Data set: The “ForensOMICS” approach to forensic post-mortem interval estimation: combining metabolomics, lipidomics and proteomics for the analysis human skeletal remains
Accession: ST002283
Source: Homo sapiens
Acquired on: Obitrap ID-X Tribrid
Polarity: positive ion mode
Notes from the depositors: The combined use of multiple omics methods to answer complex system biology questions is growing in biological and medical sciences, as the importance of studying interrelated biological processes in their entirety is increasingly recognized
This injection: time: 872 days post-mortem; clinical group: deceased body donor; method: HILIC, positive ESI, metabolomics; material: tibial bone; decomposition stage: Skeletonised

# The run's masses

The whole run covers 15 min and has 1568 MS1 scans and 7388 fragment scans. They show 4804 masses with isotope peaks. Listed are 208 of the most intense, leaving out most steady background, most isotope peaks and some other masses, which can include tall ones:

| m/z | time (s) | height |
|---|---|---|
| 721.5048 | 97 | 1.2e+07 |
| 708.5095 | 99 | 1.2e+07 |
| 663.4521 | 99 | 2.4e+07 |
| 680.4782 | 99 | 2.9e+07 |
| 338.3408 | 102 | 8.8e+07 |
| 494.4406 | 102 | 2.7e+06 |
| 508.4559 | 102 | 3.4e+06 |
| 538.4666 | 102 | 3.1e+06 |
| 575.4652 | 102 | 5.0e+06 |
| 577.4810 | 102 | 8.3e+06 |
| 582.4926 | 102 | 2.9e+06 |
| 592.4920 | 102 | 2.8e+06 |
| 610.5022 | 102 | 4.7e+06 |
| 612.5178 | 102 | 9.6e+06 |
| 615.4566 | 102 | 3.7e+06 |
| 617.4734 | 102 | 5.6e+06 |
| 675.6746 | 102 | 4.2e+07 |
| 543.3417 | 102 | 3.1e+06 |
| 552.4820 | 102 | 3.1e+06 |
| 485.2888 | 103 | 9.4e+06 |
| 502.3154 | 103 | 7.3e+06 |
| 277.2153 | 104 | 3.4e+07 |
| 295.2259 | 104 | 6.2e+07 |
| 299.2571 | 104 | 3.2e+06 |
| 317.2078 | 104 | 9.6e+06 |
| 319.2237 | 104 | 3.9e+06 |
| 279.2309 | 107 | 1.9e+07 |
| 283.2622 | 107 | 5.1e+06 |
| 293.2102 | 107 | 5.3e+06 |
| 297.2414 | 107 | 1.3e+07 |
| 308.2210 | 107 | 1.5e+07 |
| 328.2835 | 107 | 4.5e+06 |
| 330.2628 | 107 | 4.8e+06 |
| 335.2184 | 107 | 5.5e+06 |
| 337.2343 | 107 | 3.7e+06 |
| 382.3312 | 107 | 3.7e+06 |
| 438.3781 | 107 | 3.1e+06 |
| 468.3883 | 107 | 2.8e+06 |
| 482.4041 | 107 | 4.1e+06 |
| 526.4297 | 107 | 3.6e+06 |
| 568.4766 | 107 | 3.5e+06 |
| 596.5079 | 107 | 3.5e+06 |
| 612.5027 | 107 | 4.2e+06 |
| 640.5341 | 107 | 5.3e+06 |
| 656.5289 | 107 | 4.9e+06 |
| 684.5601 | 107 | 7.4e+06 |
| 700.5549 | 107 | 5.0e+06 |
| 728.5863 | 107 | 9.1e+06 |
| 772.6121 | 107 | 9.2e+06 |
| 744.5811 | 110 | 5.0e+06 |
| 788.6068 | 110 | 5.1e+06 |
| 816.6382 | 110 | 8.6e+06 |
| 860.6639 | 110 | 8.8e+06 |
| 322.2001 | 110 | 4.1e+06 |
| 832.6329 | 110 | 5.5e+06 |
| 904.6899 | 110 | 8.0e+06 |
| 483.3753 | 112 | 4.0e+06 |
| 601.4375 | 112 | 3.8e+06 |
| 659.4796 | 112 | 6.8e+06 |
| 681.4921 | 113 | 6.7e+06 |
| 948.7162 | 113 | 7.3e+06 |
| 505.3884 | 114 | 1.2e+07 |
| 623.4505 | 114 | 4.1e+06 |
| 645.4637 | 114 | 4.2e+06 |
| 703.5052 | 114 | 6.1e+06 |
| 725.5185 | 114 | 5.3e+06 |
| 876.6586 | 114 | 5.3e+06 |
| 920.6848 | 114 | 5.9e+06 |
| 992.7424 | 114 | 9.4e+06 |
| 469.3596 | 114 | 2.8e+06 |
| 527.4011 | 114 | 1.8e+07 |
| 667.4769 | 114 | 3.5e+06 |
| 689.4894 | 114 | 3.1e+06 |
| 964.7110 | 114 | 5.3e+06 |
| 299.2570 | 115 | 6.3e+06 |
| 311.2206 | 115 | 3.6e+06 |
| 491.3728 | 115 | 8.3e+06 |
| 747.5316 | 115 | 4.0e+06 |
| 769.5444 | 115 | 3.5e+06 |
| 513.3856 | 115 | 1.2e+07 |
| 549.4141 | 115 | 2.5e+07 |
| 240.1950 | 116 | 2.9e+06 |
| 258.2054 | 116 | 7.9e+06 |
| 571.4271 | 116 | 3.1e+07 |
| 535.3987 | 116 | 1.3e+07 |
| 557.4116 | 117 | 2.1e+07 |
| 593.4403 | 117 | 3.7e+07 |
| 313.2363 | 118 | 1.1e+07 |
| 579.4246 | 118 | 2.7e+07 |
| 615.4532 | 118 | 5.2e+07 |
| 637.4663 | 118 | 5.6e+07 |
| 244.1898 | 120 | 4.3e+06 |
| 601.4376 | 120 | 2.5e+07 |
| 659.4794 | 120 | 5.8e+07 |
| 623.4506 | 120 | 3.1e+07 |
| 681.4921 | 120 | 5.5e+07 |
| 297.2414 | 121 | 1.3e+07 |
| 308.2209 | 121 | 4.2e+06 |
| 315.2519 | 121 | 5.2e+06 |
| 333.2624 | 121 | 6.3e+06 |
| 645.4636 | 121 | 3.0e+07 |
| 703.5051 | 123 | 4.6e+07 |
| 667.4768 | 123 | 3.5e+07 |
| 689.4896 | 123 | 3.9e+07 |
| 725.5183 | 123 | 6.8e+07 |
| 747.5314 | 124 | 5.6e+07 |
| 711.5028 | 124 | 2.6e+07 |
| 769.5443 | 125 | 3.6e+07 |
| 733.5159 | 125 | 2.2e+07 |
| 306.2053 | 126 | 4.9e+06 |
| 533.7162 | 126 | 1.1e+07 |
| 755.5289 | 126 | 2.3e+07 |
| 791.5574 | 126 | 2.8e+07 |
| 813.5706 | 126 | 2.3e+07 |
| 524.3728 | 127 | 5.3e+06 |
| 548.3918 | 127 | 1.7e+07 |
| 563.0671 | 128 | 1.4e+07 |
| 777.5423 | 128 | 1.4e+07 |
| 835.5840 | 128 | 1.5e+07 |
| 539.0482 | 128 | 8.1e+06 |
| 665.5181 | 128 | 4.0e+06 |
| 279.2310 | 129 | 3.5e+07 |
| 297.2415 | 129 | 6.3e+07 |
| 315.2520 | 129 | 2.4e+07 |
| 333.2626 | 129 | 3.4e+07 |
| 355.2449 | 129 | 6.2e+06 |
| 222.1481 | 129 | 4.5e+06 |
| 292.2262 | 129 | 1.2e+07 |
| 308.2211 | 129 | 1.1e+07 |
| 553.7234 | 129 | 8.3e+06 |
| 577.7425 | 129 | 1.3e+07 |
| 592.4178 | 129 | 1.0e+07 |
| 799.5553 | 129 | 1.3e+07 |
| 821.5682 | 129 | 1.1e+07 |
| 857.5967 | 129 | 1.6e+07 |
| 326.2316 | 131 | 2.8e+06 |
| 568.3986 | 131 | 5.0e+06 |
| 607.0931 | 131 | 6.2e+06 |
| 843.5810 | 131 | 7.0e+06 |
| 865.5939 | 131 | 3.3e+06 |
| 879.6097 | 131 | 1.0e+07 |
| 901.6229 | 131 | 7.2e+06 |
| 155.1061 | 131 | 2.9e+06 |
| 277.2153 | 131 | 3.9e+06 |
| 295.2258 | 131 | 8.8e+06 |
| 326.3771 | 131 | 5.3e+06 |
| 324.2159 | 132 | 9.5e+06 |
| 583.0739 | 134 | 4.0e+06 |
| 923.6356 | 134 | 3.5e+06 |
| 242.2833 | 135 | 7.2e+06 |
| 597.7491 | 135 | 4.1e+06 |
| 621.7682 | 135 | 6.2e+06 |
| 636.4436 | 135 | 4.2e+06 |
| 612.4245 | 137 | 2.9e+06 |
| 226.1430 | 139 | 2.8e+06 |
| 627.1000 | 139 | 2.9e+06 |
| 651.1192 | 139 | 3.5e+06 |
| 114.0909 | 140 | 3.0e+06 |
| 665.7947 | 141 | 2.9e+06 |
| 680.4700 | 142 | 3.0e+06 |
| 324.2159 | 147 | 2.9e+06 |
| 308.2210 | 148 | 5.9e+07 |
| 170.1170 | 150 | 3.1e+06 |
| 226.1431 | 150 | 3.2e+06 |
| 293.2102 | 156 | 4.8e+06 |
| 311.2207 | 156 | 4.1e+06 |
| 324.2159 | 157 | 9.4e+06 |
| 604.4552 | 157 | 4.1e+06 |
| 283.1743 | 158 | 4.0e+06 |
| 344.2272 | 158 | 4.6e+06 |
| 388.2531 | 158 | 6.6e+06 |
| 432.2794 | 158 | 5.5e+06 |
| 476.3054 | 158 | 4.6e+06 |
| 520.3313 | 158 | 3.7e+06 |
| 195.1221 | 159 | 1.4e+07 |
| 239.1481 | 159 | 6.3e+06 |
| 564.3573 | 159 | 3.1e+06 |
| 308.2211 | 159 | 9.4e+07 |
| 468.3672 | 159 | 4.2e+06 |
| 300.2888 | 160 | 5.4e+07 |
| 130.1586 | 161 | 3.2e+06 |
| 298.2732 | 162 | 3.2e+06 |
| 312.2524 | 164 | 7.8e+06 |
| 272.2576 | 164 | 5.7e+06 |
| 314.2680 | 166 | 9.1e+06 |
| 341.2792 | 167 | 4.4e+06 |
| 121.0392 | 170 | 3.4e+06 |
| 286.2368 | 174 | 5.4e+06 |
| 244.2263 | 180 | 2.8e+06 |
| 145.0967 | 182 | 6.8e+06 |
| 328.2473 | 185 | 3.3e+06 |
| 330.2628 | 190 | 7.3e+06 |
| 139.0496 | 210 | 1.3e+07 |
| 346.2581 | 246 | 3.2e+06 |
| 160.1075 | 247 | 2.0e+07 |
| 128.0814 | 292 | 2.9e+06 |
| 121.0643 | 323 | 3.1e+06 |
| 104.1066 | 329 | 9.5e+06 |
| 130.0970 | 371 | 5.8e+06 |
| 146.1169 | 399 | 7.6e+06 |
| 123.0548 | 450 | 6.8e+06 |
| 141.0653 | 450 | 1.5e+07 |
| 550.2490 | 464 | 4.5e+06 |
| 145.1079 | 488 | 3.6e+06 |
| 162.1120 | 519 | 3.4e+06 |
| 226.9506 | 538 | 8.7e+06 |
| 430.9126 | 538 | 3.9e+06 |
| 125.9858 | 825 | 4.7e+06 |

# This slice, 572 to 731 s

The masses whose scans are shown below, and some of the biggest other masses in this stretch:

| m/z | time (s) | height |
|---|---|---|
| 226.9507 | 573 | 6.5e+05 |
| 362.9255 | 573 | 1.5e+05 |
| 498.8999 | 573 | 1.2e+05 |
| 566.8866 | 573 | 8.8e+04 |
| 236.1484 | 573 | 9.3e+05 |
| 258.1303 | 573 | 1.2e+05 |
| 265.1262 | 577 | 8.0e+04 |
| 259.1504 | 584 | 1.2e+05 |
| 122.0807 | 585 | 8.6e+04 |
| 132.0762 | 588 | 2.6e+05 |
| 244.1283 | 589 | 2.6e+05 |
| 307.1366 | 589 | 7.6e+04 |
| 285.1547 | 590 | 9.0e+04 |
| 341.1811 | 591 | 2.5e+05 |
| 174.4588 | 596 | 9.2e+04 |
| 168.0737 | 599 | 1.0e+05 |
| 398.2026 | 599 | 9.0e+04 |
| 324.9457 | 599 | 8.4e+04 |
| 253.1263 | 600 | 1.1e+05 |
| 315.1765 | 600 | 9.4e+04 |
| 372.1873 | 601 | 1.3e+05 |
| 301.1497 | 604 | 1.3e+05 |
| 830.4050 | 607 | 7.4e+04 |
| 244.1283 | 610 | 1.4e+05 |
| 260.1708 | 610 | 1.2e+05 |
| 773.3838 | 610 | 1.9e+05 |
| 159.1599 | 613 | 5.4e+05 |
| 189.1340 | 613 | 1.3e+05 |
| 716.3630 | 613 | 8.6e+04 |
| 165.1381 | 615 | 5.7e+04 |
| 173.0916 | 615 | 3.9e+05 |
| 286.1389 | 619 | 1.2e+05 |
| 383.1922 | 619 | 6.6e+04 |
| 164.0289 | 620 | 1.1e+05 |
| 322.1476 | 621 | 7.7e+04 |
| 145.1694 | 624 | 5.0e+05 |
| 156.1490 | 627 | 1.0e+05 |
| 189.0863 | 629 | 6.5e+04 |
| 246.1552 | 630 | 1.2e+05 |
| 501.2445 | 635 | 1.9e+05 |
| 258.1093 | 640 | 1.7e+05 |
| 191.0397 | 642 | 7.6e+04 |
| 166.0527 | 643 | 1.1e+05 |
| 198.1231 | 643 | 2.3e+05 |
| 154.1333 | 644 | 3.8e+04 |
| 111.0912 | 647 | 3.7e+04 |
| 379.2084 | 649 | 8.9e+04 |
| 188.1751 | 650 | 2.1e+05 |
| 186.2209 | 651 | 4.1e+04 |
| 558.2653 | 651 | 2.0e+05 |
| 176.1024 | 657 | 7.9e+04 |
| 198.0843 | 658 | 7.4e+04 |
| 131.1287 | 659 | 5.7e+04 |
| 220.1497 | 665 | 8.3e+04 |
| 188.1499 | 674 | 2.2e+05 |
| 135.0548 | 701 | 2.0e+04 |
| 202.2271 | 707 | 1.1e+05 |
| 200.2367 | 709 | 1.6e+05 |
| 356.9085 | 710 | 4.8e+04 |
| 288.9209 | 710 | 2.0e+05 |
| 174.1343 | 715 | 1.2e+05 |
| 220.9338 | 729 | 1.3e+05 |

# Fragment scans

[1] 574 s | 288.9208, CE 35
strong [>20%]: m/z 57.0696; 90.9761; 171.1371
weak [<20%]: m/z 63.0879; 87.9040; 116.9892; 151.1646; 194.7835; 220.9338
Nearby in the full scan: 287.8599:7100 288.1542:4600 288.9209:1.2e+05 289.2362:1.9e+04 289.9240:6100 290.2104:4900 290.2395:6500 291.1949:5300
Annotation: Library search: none. No confident formula.

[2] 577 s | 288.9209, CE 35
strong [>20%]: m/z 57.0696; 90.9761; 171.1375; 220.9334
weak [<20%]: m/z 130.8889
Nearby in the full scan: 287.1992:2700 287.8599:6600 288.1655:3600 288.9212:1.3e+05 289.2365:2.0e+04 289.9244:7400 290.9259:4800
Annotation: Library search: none. No confident formula.

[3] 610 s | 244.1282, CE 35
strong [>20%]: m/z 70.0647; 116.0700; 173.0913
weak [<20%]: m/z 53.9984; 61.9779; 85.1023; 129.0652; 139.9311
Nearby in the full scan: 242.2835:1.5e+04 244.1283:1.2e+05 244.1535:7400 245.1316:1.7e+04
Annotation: Ion formula C10H18N3O4+; adduct and structure open.
Fragment ions:
- 70.0647 C4H8N+
- 116.0700 C5H10NO2+
- 129.0652 C5H9N2O2+
- 173.0913 C7H13N2O3+ loss of C3H5NO

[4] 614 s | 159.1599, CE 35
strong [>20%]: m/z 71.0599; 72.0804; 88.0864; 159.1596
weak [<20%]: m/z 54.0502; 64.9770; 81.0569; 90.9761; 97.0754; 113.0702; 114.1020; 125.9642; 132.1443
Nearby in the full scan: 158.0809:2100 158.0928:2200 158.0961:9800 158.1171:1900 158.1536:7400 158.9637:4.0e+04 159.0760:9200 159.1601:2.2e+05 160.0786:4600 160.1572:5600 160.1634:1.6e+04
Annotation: C7H19N4+; most likely C7H18N4 as [M+H]+. No structure assigned. Likely class: Organonitrogen compounds.
Candidates for C7H18N4 [M+H]+, with the chance of each:
- 20% CN(C)C(=N)NCCCCN (in silico)
- 7% CCNC(=N)NCCCCN
- 73% other
Fragment ions:
- 71.0599 C3H7N2+ loss of C4H12N2
- 72.0804 C4H10N+ loss of C3H9N3
- 88.0864 C3H10N3+ loss of C4H9N
- 114.1020 C5H12N3+ loss of C2H7N
- 159.1596 precursor

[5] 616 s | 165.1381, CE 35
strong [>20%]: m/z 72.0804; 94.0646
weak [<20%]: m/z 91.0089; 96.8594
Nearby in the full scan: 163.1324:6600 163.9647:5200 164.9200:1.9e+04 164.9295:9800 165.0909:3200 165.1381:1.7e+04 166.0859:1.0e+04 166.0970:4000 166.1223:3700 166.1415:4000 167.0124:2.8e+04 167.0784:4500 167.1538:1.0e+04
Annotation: Ion formula C10H17N2+; adduct and structure open.
Fragment ions:
- 72.0804 C4H10N+ loss of C6H7N
- 94.0646 C6H8N+ loss of C4H9N

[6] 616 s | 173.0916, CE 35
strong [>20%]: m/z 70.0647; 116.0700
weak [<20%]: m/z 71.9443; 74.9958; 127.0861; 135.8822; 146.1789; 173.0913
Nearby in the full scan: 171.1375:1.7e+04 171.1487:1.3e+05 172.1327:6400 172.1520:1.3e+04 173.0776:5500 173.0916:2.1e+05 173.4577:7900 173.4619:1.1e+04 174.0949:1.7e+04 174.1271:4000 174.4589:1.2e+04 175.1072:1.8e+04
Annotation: Ion formula C7H13N2O3+; adduct and structure open. Likely class: Carboxylic acids and derivatives. May be an in-source fragment.
Fragment ions:
- 70.0647 C4H8N+
- 116.0700 C5H10NO2+ loss of C2H3NO
- 127.0861 C6H11N2O+ loss of CH2O2
- 173.0913 precursor

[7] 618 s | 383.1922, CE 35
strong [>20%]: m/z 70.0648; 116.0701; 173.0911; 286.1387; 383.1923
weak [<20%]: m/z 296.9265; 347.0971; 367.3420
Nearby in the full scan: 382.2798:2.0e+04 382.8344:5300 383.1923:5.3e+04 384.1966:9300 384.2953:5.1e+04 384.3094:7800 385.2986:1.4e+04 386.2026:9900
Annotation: C17H27N4O6+; most likely C17H26N4O6 as [M+H]+. No structure assigned.
Candidates for C17H26N4O6 [M+H]+, with the chance of each:
- 20% O=C(O)C1CCCN1C(=O)CNC(=O)C1CC(O)CN1C(=O)C1CCCN1 (in silico)
- 80% other
Fragment ions:
- 70.0648 C4H8N+
- 116.0701 C5H10NO2+
- 173.0911 C7H13N2O3+
- 286.1387 C12H20N3O5+ loss of C5H7NO
- 383.1923 precursor

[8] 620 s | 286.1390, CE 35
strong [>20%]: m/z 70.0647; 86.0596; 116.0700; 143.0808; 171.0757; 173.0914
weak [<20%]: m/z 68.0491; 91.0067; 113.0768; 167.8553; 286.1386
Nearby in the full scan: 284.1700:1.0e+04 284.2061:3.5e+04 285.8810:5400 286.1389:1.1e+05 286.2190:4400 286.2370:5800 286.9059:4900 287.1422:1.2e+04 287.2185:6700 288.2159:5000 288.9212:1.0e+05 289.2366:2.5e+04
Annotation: Appears at about the same time as scan 7, which has this ion among its fragments, so it may be a piece broken off in the ion source. From this scan alone: Ion formula C12H20N3O5+; adduct and structure open. Likely class: Carboxylic acids and derivatives.
Fragment ions:
- 68.0491 C4H6N+
- 70.0647 C4H8N+
- 86.0596 C4H8NO+
- 116.0700 C5H10NO2+
- 143.0808 C6H11N2O2+
- 171.0757 C7H11N2O3+
- 173.0914 C7H13N2O3+
- 286.1386 precursor

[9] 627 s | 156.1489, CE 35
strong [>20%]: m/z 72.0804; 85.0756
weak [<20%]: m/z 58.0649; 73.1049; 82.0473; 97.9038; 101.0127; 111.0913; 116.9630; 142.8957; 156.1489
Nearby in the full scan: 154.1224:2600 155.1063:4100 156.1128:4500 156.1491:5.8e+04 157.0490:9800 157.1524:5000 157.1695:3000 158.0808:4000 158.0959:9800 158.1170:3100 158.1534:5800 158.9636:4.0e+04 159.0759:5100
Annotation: C8H18N3+; most likely C8H17N3 as [M+H]+. No structure assigned.
Fragment ions:
- 58.0649 C3H8N+ loss of C5H10N2
- 72.0804 C4H10N+ loss of C4H8N2
- 85.0756 C4H9N2+ loss of C4H9N
- 111.0913 C6H11N2+ loss of C2H7N
- 156.1489 precursor

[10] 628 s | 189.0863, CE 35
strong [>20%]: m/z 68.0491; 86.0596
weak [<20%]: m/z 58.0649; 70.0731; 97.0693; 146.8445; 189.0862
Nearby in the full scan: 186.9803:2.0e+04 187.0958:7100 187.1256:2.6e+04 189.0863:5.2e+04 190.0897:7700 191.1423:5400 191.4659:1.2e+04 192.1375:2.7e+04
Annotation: C7H13N2O4+; most likely C7H12N2O4 as [M+H]+. No structure assigned. Likely class: Carboxylic acids and derivatives.
Candidates for C7H12N2O4 [M+H]+, with the chance of each:
- 46% O=C(O)CNC(=O)C1CC(O)CN1
- 54% other
Fragment ions:
- 58.0649 C3H8N+
- 68.0491 C4H6N+
- 86.0596 C4H8NO+
- 189.0862 precursor

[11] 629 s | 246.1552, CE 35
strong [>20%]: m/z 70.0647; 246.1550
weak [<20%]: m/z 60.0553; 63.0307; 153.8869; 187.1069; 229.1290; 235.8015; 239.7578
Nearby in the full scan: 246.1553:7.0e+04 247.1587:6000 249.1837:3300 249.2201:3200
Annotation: C9H20N5O3+; most likely C9H19N5O3 as [M+H]+. No structure assigned. Likely class: Carboxylic acids and derivatives.
Candidates for C9H19N5O3 [M+H]+, with the chance of each:
- 10% Arginylalanine, CC(NC(=O)C(N)CCCNC(=N)N)C(=O)O
- 90% other
Fragment ions:
- 70.0647 C4H8N+
- 187.1069 C8H15N2O3+ loss of CH5N3
- 229.1290 C9H17N4O3+ loss of NH3
- 246.1550 precursor

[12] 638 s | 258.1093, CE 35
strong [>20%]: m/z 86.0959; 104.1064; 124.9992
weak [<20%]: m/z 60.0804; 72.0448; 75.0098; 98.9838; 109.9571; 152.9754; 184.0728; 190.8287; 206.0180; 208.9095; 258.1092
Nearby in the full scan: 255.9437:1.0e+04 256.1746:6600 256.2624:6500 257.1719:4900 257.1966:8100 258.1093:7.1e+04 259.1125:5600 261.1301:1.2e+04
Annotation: [M+H]+ of Glycero-3-phosphocholine (C8H20NO6P); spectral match. O(CC(O)CO)P(=O)([O-])OCC[N+](C)(C)C. (Glycerophospholipids).
Fragment ions:
- 60.0804 C3H10N+
- 86.0959 C5H12N+
- 98.9838 H4O4P+
- 104.1064 C5H14NO+
- 124.9992 C2H6O4P+
- 184.0728 C5H15NO4P+ loss of C3H6O2
- 258.1092 precursor

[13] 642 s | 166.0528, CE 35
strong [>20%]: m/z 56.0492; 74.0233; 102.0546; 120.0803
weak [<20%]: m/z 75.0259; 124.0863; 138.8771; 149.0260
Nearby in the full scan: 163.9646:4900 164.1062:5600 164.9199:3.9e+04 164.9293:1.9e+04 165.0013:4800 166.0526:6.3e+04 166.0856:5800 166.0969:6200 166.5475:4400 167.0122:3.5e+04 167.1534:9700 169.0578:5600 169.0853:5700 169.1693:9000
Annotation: Methionine sulfoxide, C5H11NO3S, [M+H]+, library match (level 2). SMILES CS(=O)CCC(N)C(=O)O. Compound class: Organic acids and derivatives > Carboxylic acids and derivatives.
Fragment ions:
- 56.0492 C3H6N+
- 74.0233 C2H4NO2+ loss of C3H8OS
- 102.0546 C4H8NO2+ (*CCC(N)C(=O)O)
- 149.0260 C5H9O3S+ loss of NH3

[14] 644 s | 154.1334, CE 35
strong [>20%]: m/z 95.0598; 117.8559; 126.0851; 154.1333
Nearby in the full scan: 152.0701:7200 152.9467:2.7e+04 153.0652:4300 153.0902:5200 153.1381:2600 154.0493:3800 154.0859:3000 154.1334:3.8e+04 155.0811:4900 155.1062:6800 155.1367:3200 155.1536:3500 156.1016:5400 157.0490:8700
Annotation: Ion formula C8H16N3+; adduct and structure open. May be an in-source fragment.
Fragment ions:
- 95.0598 C5H7N2+ loss of C3H9N
- 154.1333 precursor

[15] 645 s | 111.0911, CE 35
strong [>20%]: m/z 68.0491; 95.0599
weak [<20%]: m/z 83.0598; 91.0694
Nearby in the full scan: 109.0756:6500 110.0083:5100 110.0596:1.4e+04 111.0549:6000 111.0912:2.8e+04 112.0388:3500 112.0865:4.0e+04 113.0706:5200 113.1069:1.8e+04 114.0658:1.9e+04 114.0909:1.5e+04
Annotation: Ion formula C6H11N2+; adduct and structure open.
Fragment ions:
- 68.0491 C4H6N+ loss of C2H5N
- 83.0598 C4H7N2+ loss of C2H4
- 95.0599 C5H7N2+ loss of CH4

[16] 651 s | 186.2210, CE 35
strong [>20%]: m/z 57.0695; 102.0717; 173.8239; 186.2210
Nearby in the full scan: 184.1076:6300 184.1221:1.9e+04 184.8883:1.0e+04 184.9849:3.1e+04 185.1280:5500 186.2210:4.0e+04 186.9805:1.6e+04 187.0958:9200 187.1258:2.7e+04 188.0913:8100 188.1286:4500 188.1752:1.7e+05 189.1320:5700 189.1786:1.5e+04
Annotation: Ion formula C12H28N+; adduct and structure open. Likely class: Organonitrogen compounds.
Fragment ions:
- 57.0695 C4H9+
- 186.2210 precursor

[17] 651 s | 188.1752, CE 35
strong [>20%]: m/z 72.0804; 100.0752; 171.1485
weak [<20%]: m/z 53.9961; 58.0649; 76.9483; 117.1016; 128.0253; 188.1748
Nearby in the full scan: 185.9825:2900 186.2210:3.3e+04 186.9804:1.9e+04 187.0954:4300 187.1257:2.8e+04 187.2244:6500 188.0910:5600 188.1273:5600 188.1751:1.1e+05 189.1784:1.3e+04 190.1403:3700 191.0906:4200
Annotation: [M+H]+, C9H21N3O, CC(=O)NCCCNCCCCN, N1-Acetylspermidine [level 2]. Compound class: Organic acids and derivatives > Carboximidic acids and derivatives.
Fragment ions:
- 58.0649 C3H8N+
- 72.0804 C4H10N+ (*CCCCN)
- 100.0752 C5H10NO+ (*CCCNC(C)=O)
- 117.1016 C5H13N2O+ (*NCCCNC(C)=O)
- 171.1485 C9H19N2O+ loss of NH3
- 188.1748 precursor

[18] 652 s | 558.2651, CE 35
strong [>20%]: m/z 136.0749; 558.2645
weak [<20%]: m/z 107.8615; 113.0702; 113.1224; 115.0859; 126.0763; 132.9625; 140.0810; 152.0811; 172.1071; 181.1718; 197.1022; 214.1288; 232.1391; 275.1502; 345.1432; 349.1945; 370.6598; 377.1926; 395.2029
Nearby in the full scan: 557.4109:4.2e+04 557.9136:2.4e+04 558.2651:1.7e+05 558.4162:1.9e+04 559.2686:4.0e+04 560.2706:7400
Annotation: C26H36N7O7+; most likely C26H35N7O7 as [M+H]+. No structure assigned. Likely class: Polypeptides.
Candidates for C26H35N7O7 [M+H]+, with the chance of each:
- 13% N=C(N)NCCCC(NC(=O)CN)C(=O)NC(Cc1ccc(O)cc1)C(=O)NC(Cc1ccc(O)cc1)C(=O)O (in silico)
- 87% other
Fragment ions:
- 113.0702 C5H9N2O+
- 115.0859 C5H11N2O+
- 136.0749 C8H10NO+
- 140.0810 C6H10N3O+
- 152.0811 C7H10N3O+
- 172.1071 C7H14N3O2+
- 197.1022 C8H13N4O2+
- 214.1288 C8H16N5O2+
- 232.1391 C8H18N5O3+
- 275.1502 C16H21NO3+•
- 345.1432 C18H21N2O5+
- 349.1945 C15H29N2O7+
- 558.2645 precursor

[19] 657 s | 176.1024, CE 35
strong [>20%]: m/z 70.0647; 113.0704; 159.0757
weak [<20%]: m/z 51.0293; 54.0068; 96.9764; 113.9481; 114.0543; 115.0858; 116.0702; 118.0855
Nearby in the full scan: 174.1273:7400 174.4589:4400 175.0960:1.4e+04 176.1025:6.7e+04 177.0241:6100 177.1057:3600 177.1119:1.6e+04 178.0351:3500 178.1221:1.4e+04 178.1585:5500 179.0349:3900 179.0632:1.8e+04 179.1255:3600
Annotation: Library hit: Citrulline; C6H13N3O3; [M+H]+; N=C(O)NCCCC(N)C(=O)O. Compound class: Carboxylic acids and derivatives.
Fragment ions:
- 70.0647 C4H8N+
- 113.0704 C5H9N2O+ loss of CH5NO2
- 114.0543 C5H8NO2+ loss of CH6N2O
- 115.0858 C5H11N2O+ loss of CH3NO2
- 116.0702 C5H10NO2+ (*CCCC(N)C(=O)O)
- 159.0757 C6H11N2O3+ loss of NH3

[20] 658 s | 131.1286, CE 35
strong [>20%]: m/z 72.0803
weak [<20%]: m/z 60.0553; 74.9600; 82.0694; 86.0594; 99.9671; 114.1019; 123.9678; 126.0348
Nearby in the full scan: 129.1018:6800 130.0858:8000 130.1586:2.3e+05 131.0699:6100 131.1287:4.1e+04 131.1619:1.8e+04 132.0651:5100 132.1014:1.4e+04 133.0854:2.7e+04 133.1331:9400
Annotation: [M+H]+ of C5H14N4: Agmatine, N=C(N)NCCCCN. Likely class: Organonitrogen compounds.
Candidates for C5H14N4 [M+H]+, with the chance of each:
- 92% Agmatine, N=C(N)NCCCCN
- 8% other
Fragment ions:
- 72.0803 C4H10N+ (*CCCCN)
- 114.1019 C5H12N3+ loss of NH3

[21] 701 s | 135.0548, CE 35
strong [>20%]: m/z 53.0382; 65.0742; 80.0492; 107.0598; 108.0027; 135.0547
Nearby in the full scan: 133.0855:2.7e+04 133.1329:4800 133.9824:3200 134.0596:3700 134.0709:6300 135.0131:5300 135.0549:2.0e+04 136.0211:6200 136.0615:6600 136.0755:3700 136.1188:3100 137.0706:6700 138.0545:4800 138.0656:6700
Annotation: Ion formula C7H7N2O+; adduct and structure open.
Candidates, with the chance of each:
- 7% 3,5-diaminobenzoic acid, Nc1cc(N)cc(C(=O)O)c1 as [M+H-H2O]+
- 5% 3-(1-methylimidazol-4-yl)prop-2-ynal, Cn1cnc(C#CC=O)c1 as [M+H]+
- 5% 2,7-dihydropyrrolo[2,3-b]pyridin-4-one, O=c1cc[nH]c2c1=CCN=2 as [M+H]+
- 4% 5-methyl-6-oxo-1H-pyridine-2-carbonitrile, Cc1ccc(C#N)[nH]c1=O as [M+H]+
- 79% other
Fragment ions:
- 53.0382 C4H5+ loss of C3H2N2O
- 80.0492 C5H6N+ loss of C2HNO
- 107.0598 C6H7N2+ loss of CO
- 135.0547 precursor

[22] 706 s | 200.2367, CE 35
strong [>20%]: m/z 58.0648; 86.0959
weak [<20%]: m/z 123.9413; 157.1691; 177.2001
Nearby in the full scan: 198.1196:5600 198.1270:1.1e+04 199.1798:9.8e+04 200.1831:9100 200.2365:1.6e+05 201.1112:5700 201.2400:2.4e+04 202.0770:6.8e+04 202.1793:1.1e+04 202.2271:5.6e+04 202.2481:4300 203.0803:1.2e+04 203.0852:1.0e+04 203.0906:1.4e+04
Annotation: Ion formula C13H30N+; adduct and structure open. Likely class: Organonitrogen compounds.
Candidates for C13H30N [M]+, with the chance of each:
- 10% diethyl-methyl-octylazanium, CCCCCCCC[N+](C)(CC)CC
- 4% triethyl(heptyl)azanium, CCCCCCC[N+](CC)(CC)CC
- 86% other
Fragment ions:
- 58.0648 C3H8N+
- 86.0959 C5H12N+

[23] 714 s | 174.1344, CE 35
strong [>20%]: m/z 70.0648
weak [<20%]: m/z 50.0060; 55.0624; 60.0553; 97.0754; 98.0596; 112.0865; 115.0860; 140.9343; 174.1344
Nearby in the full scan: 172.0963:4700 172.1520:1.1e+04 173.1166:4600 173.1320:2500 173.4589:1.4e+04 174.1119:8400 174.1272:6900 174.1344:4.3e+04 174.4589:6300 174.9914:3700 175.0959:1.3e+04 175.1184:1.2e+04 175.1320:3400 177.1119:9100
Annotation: C6H16N5O+; most likely C6H15N5O as [M+H]+. No structure assigned.
Candidates for C6H15N5O [M+H]+, with the chance of each:
- 44% 2-amino-5-carbamimidamidopentanimidic acid, N=C(N)NCCCC(N)C(N)=O
- 56% other
Fragment ions:
- 70.0648 C4H8N+
- 97.0754 C5H9N2+ loss of CH7N3O
- 112.0865 C5H10N3+ loss of CH6N2O
- 115.0860 C5H11N2O+ loss of CH5N3
- 174.1344 precursor

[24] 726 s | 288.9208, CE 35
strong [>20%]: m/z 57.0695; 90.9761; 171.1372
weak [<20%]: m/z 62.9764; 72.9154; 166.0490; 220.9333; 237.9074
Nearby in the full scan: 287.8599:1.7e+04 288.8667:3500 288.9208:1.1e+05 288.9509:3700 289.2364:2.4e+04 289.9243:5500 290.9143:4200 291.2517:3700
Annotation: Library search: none. No confident formula.

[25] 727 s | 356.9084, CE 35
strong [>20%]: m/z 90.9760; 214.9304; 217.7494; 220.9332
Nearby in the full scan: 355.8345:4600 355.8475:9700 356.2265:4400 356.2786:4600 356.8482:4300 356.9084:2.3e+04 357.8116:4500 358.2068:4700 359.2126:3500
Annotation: Likely inorganic or metal-containing ion.

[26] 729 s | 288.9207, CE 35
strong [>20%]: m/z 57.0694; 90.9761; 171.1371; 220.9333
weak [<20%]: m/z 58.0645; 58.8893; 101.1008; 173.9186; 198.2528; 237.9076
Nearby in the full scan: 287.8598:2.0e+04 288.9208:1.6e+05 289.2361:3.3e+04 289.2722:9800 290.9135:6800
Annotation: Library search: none. No confident formula.

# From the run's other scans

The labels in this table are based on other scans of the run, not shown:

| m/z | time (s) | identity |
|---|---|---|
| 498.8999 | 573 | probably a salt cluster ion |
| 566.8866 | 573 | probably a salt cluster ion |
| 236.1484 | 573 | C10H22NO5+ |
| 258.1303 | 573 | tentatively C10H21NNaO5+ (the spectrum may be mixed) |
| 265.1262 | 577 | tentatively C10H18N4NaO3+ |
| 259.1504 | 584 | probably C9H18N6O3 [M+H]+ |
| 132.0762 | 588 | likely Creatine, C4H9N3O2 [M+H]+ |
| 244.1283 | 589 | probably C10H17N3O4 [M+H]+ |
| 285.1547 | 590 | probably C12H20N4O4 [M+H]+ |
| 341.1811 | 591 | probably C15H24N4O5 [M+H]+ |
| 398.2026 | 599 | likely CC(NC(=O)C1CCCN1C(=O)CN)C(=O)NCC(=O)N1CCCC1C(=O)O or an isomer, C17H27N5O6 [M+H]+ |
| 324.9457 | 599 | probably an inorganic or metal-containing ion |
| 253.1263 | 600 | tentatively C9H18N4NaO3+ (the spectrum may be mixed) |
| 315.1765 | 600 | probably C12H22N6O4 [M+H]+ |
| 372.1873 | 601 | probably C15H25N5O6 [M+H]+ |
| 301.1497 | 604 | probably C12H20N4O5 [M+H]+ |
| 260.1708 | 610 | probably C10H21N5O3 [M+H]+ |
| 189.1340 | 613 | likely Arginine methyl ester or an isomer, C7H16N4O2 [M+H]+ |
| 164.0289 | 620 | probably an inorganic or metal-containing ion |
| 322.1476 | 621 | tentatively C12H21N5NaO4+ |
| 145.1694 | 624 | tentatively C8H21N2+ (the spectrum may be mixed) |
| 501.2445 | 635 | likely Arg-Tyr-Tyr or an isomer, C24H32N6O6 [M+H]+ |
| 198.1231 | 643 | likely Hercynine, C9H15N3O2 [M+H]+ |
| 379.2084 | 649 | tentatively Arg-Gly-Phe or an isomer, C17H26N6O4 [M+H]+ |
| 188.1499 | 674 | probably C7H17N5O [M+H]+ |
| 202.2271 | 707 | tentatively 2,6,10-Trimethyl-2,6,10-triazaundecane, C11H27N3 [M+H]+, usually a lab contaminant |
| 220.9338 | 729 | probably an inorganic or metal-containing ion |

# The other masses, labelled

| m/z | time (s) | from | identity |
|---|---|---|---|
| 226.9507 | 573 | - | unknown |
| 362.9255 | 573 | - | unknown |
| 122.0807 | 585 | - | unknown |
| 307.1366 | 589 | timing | probably [M+Na]+ of the molecule that gives 285.1547 (C12H20N4O4) |
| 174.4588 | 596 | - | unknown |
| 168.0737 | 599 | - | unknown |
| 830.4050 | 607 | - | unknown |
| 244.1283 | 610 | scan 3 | C10H18N3O4+ |
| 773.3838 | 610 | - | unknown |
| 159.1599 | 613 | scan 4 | probably C7H18N4 [M+H]+ |
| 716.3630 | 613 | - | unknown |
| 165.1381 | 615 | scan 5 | C10H17N2+ |
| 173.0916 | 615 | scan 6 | C7H13N2O3+ |
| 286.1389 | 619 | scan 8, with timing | C12H20N3O5+, probably an in-source fragment of the molecule that gives 383.1922 (C17H26N4O6) |
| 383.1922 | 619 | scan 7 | probably C17H26N4O6 [M+H]+ |
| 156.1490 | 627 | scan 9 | probably C8H17N3 [M+H]+ |
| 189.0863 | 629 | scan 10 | probably C7H12N2O4 [M+H]+ |
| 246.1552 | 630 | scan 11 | probably C9H19N5O3 [M+H]+ |
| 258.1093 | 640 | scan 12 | putatively Glycero-3-phosphocholine, C8H20NO6P [M+H]+ |
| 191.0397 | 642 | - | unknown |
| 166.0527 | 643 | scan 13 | putatively Methionine sulfoxide, C5H11NO3S [M+H]+ |
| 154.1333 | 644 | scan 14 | C8H16N3+ |
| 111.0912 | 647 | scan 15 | C6H11N2+ |
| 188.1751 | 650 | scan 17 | putatively N1-Acetylspermidine, C9H21N3O [M+H]+ |
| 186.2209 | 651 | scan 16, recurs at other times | C12H28N+ (perhaps background, or a peak's tail) |
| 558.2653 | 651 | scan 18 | probably C26H35N7O7 [M+H]+ |
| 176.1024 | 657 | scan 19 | putatively Citrulline, C6H13N3O3 [M+H]+ |
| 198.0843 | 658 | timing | probably [M+Na]+ of the molecule that gives 176.1024 (putatively Citrulline) |
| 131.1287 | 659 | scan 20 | Agmatine, C5H14N4 [M+H]+ |
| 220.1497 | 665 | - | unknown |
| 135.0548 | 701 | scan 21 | C7H7N2O+ |
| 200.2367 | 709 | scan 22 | C13H30N+ |
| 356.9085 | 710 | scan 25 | probably an inorganic or metal-containing ion |
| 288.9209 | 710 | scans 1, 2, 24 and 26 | unknown |
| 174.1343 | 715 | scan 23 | probably C6H15N5O [M+H]+ |

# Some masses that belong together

- At 590 s, 2 masses probably come from one molecule, C12H20N4O4: 285.1547 [M+H]+ and 307.1366 [M+Na]+.
- At 619 s, 2 masses probably come from one molecule, C17H26N4O6: 383.1922 [M+H]+ and 286.1389 fragment.
- At 657 s, 2 masses probably come from one molecule, putatively Citrulline (C6H13N3O3): 176.1024 [M+H]+ and 198.0843 [M+Na]+.